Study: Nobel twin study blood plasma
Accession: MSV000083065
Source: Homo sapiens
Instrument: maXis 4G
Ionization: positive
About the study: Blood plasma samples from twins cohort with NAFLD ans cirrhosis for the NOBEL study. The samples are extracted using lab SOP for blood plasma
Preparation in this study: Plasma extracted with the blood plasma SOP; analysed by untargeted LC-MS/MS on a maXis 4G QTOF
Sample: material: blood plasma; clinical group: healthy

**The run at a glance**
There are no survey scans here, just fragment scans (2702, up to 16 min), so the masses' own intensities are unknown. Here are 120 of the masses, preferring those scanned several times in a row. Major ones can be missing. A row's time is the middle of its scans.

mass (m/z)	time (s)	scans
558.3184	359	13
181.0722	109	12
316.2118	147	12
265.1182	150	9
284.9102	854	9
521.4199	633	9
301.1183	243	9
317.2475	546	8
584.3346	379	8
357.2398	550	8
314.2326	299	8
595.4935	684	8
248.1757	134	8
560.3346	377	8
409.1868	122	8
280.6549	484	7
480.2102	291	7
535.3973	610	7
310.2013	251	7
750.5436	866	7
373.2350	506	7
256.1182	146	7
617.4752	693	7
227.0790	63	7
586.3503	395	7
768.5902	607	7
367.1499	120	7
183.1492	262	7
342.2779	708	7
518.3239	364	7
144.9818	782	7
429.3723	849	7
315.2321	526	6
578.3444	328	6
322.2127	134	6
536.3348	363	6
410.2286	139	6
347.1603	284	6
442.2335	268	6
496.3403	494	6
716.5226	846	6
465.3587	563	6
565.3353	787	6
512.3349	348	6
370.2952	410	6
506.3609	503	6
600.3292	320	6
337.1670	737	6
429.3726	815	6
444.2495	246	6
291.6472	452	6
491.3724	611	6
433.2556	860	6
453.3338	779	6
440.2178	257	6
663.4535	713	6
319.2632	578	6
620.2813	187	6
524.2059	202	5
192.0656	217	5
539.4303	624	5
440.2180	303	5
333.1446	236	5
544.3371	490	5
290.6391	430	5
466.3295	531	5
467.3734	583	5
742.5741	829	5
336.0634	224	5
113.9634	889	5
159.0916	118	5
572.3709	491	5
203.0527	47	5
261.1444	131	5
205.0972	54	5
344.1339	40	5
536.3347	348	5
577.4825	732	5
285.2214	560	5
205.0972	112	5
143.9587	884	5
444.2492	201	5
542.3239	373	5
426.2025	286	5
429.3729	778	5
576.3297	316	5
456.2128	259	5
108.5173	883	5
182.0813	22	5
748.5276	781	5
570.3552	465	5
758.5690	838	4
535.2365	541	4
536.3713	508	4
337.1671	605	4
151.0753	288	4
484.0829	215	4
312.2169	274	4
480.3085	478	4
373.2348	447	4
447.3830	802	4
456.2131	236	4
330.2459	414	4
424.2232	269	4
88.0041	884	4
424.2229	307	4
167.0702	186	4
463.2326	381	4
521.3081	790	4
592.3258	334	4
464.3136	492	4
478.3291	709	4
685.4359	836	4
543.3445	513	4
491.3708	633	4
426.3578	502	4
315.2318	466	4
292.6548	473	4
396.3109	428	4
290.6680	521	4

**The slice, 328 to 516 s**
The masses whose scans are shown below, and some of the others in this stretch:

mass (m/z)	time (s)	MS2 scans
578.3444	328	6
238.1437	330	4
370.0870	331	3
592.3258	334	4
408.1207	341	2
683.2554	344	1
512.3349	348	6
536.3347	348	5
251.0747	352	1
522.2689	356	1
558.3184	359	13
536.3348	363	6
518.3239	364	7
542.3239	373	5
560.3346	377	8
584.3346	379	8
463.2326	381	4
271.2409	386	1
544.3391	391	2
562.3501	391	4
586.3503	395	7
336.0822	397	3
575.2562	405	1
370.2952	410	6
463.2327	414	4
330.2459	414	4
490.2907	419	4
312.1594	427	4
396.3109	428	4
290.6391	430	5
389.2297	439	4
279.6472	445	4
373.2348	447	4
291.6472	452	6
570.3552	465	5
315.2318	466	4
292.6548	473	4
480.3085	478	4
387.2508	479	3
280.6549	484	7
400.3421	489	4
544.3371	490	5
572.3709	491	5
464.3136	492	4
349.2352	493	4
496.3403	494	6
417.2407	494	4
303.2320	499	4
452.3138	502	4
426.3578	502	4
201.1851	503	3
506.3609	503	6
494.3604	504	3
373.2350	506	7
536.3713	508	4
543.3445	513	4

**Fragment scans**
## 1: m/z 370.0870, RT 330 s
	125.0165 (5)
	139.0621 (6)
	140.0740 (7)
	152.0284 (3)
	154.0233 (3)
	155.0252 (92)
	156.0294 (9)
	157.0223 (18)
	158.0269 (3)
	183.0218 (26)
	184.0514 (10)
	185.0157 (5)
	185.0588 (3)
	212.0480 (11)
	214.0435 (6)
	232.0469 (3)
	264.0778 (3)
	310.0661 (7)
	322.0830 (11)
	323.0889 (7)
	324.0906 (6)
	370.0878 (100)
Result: Ion C17H21ClNO4S+, likely [M+H]+ of C17H20ClNO4S; structure open. Estimated probability 0.76. Likely class: Carboxylic acids and derivatives.
Chance of each structure for C17H20ClNO4S [M+H]+: COC(=O)C(c1ccccc1Cl)N1CCC(SC)C(=CC(=O)O)C1 (in silico) (0.17) | something else (0.83)
Peaks: m/z 370.0878 C17H21ClNO4S+ (precursor) | m/z 322.0830 C16H17ClNO4+ (CH4S lost) | m/z 310.0661 C15H17ClNO2S+ (C2H4O2 lost) | m/z 185.0157 C12H6Cl+ | m/z 184.0514 C9H11ClNO+ | m/z 155.0252 C8H8ClO+

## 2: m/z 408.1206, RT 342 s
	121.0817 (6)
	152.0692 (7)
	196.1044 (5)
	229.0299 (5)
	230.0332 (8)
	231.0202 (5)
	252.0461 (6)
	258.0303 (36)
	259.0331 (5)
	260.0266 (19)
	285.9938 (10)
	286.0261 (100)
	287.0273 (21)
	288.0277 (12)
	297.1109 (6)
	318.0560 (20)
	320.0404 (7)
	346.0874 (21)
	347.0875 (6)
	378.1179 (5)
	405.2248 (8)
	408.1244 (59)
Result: Tentative formulas, best first: C16H21F3N3O4S+, score 0.92. If right, neutral C16H20F3N3O4S, [M+H]+. Assuming C16H21F3N3O4S+: fragments: 260.0266 C9H5F3N3O3+, 258.0303 C10H7F3N3S+, 252.0461 C12H8F2NO3+, 229.0299 C10H7F2O4+, 196.1044 C7H13F3N3+, 121.0817 C6H11F2+.

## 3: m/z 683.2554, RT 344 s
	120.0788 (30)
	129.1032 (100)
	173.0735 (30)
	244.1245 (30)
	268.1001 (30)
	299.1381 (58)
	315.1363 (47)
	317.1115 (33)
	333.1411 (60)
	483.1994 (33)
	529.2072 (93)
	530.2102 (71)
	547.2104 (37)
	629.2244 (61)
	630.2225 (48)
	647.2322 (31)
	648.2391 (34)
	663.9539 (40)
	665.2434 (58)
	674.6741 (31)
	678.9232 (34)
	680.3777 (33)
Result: Neutral losses: H2O to 665.2434, 2 H2O to 647.2322.

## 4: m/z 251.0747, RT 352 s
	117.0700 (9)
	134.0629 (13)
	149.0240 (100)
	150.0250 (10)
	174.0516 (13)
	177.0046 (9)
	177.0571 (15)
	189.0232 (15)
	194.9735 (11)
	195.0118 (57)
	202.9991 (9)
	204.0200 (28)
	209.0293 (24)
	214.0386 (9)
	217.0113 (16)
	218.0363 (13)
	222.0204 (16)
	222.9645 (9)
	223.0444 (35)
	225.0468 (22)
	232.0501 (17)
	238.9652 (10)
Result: Neutral losses: C4H8 to 195.0118. Low-mass fragments fit 117.0700 C9H9+.

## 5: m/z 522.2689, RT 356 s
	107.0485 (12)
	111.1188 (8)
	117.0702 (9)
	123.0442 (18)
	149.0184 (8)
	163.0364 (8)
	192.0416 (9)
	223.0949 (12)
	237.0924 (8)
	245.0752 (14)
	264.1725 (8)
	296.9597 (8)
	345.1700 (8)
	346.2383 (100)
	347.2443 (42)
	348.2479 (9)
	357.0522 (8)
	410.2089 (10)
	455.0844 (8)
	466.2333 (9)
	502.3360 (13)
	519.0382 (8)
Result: Low-mass fragments fit 123.0442 C7H7O2+, 107.0485 C7H7O+.

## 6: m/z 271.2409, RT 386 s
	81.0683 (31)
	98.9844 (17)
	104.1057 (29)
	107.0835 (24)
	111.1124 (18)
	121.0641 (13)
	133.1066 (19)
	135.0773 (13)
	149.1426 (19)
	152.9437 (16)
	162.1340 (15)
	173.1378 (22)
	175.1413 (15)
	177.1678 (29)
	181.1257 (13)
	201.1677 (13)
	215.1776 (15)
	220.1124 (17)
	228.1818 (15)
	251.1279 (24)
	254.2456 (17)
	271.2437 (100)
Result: Neutral losses: C4H8 to 215.1776.

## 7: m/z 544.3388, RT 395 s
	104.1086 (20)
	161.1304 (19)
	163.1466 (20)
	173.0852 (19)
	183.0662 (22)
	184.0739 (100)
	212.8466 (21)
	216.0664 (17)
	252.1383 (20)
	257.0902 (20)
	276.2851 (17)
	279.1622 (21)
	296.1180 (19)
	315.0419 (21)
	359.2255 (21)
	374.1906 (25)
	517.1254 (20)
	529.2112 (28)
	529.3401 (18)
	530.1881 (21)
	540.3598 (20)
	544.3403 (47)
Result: The ion is C28H51NO7P+. A better scan would help confirm this.

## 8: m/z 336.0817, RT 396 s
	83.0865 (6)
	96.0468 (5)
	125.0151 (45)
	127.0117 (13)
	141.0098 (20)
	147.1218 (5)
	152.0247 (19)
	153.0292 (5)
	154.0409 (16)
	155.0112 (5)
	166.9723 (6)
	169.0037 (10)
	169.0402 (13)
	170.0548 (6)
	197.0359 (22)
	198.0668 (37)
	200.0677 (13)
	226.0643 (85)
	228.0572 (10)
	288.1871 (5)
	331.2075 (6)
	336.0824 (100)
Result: Ion C17H19ClNO2S+, likely [M+H]+ of C17H18ClNO2S; structure open. Estimated probability 0.98. Likely class: Carboxylic acids and derivatives.
Chance of each structure for C17H18ClNO2S [M+H]+: ethyl clopidogrel, CCOC(=O)C(c1ccccc1Cl)N1CCc2sccc2C1 (0.39) | CCOC(=O)C(c1ccccc1Cl)N1CCc2ccsc2C1 (0.22) | something else (0.39)
Peaks: m/z 336.0824 C17H19ClNO2S+ (precursor) | m/z 228.0572 C14H11ClN+ | m/z 198.0668 C10H13ClNO+ | m/z 197.0359 C10H10ClO2+ | m/z 169.0402 C9H10ClO+ | m/z 169.0037 C8H6ClO2+ | m/z 166.9723 C8H4ClS+ | m/z 154.0409 C8H9ClN+ | m/z 141.0098 C7H6ClO+ | m/z 125.0151 C7H6Cl+

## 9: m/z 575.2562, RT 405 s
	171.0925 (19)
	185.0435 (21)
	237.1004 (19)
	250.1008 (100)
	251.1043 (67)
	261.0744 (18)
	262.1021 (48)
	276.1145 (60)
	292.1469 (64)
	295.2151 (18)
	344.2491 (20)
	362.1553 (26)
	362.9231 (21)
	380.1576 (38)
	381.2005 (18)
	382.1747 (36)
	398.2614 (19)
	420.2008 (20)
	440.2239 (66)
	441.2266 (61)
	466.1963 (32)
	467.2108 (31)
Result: Ion formula probably C33H36FN2O6+. Estimated probability 0.58. Likely class: Pyrroles.
Peaks: m/z 467.2108 C30H28FN2O2+ | m/z 441.2266 C26H33O6+ | m/z 362.1553 C23H21FNO2+ | m/z 344.2491 C26H32+• | m/z 292.1469 C17H21FO3+• | m/z 262.1021 C18H13FN+ | m/z 261.0744 C14H13O5+ | m/z 185.0435 C8H9O5+ | m/z 171.0925 C8H12FN2O+

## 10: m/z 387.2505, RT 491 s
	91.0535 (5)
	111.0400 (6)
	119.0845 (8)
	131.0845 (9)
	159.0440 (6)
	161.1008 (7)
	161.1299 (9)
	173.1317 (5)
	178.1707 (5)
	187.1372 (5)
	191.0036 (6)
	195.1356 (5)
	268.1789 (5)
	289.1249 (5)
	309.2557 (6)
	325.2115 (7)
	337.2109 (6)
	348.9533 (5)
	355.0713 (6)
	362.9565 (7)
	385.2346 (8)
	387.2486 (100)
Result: Ion formula probably C22H36NaO4+.

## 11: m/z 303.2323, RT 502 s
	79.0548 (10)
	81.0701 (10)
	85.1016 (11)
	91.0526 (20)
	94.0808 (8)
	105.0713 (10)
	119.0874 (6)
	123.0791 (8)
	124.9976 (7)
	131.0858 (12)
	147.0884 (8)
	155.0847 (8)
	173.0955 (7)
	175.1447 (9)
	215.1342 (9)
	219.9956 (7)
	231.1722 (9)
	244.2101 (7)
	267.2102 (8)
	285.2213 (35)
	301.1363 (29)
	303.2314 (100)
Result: Ion formula probably C20H31O2+.

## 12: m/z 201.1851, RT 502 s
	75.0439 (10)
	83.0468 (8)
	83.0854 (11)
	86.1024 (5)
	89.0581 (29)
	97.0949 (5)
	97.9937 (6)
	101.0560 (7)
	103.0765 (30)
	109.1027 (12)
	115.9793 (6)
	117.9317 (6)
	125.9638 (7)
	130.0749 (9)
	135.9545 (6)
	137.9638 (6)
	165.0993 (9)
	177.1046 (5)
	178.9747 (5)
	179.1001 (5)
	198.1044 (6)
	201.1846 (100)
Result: Ion formula probably C12H25O2+.

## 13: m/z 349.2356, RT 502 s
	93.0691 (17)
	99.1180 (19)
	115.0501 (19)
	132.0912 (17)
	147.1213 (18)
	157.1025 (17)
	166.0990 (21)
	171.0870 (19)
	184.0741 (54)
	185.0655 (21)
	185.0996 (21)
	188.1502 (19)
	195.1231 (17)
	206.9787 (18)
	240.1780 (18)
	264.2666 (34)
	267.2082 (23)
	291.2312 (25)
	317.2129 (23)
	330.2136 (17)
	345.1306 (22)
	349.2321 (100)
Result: Low-mass fragments fit 171.0870 C6H11N4O2+, 115.0501 C4H7N2O2+.

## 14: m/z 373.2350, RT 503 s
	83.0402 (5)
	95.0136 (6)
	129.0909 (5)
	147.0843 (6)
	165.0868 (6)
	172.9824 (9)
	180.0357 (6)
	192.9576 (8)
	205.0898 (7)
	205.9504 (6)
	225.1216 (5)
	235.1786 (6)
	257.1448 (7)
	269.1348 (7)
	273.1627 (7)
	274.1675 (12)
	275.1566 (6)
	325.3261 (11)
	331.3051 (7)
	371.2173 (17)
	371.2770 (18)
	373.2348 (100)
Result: Ion formula probably C21H34NaO4+. A better scan would help confirm this.

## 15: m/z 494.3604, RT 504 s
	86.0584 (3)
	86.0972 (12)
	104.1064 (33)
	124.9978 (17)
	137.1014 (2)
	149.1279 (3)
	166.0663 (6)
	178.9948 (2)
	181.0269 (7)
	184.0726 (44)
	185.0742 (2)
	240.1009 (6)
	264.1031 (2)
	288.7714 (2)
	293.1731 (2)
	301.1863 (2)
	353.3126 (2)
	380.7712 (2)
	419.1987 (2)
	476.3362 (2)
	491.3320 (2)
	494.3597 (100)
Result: A weak lead: LPC O-17:1, C25H52NO6P, [M+H]+. A better scan would help confirm this. Estimated probability 0.54.
Peaks: m/z 494.3597 C25H53NO6P+ (precursor) | m/z 184.0726 C5H15NO4P+ | m/z 104.1064 C5H14NO+ | m/z 86.0972 C5H12N+

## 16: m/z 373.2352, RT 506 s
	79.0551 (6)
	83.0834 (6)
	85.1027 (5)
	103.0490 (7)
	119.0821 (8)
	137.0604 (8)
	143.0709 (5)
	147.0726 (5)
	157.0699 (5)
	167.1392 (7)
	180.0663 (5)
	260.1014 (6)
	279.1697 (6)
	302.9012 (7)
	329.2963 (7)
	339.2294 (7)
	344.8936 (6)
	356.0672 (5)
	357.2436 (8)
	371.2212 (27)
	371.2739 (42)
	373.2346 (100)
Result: Ion formula probably C21H34NaO4+. A better scan would help confirm this.

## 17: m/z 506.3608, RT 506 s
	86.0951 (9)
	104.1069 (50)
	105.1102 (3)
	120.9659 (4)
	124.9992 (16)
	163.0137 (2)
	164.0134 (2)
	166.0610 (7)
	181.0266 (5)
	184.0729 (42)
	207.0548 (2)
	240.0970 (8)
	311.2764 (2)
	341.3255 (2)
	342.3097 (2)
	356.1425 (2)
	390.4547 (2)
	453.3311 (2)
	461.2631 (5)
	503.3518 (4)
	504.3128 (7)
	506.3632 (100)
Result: Low-mass fragments fit 104.1069 C5H14NO+. Possible markers: 104.1069 (choline). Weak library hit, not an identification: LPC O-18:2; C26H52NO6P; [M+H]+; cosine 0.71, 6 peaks.

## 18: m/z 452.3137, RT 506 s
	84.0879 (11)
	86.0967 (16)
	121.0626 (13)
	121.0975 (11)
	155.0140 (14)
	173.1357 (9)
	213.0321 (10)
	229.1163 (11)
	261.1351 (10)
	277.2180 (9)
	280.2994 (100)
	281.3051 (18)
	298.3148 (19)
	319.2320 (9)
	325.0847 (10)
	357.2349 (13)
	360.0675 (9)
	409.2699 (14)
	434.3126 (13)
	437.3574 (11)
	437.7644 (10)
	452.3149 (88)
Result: Ion formula probably C22H47NO6P+. A better scan would help confirm this.

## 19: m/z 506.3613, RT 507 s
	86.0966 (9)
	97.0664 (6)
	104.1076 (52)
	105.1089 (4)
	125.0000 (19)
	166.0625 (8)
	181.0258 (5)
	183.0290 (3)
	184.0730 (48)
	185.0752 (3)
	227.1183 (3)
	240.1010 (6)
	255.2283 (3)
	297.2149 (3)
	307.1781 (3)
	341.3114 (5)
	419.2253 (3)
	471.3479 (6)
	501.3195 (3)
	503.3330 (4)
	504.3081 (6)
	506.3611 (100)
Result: Probably LPC O-18:2, C26H52NO6P, as [M+H]+. A better scan would help confirm this. Estimated probability 0.82.
Peaks: m/z 506.3611 C26H53NO6P+ (precursor) | m/z 184.0730 C5H15NO4P+ | m/z 181.0258 C5H10O5P+ | m/z 166.0625 C5H13NO3P+ | m/z 125.0000 C2H6O4P+ | m/z 104.1076 C5H14NO+ | m/z 86.0966 C5H12N+

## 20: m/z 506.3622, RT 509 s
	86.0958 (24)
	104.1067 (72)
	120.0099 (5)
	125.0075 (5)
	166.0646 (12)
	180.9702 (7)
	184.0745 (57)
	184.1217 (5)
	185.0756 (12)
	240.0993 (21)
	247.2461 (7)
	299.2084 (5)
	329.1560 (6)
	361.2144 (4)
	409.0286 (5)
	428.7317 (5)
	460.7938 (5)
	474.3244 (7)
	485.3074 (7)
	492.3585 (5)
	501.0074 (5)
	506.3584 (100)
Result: Probably LPC O-18:2, C26H52NO6P, as [M+H]+. A better scan would help confirm this. Estimated probability 0.75.
Peaks: m/z 506.3584 C26H53NO6P+ (precursor) | m/z 240.0993 C8H19NO5P+ | m/z 166.0646 C12H8N+ | m/z 104.1067 C5H14NO+ | m/z 86.0958 C5H12N+

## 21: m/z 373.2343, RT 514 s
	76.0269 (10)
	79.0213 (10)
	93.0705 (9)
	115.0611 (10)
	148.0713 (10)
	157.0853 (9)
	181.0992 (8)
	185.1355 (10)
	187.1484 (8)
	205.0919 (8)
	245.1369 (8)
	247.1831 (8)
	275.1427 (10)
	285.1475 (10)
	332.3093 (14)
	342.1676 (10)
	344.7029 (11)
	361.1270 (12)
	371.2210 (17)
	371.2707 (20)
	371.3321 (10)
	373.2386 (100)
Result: Low-mass fragments fit 157.0853 C8H13O3+.

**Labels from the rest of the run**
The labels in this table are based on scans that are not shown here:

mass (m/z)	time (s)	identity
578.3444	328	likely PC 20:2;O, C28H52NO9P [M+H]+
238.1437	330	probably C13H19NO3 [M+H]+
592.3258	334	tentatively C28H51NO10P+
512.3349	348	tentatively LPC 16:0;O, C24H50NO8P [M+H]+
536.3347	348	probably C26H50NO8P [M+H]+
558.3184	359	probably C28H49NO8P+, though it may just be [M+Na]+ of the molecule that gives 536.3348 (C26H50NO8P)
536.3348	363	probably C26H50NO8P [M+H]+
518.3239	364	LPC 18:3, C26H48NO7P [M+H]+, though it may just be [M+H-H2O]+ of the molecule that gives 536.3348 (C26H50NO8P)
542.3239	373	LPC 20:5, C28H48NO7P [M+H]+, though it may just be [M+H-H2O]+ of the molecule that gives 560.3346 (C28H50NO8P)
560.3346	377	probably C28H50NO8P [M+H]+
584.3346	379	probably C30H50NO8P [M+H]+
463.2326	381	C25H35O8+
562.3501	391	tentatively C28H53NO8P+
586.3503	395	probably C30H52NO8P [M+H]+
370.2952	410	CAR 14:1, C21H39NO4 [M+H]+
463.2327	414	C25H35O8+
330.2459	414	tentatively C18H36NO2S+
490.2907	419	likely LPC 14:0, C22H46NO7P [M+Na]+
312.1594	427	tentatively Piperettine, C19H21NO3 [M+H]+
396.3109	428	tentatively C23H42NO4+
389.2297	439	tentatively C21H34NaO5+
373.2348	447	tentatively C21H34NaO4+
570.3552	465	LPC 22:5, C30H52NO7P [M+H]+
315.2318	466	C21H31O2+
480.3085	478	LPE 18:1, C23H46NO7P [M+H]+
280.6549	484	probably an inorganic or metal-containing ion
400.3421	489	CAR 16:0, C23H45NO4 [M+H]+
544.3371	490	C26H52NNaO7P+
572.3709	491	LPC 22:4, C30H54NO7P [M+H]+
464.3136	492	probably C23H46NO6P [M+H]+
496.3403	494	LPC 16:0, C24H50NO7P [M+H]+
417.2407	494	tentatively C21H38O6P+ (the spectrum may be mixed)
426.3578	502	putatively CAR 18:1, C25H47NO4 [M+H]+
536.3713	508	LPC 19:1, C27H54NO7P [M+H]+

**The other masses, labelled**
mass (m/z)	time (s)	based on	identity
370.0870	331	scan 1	probably C17H20ClNO4S [M+H]+
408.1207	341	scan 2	unknown
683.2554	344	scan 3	unknown
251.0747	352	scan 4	unknown
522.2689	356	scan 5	unknown
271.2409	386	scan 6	unknown
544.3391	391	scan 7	probably C28H51NO7P+
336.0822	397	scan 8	probably C17H18ClNO2S [M+H]+
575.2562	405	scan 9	tentatively C33H36FN2O6+
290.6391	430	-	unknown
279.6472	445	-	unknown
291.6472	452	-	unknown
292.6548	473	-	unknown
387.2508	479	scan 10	tentatively C22H36NaO4+
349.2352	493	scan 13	unknown
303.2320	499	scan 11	tentatively C20H31O2+
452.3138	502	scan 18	tentatively C22H47NO6P+
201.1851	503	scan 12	tentatively C12H25O2+
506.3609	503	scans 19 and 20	likely LPC O-18:2, C26H52NO6P [M+H]+
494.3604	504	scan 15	tentatively LPC O-17:1, C25H52NO6P [M+H]+
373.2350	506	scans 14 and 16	tentatively C21H34NaO4+
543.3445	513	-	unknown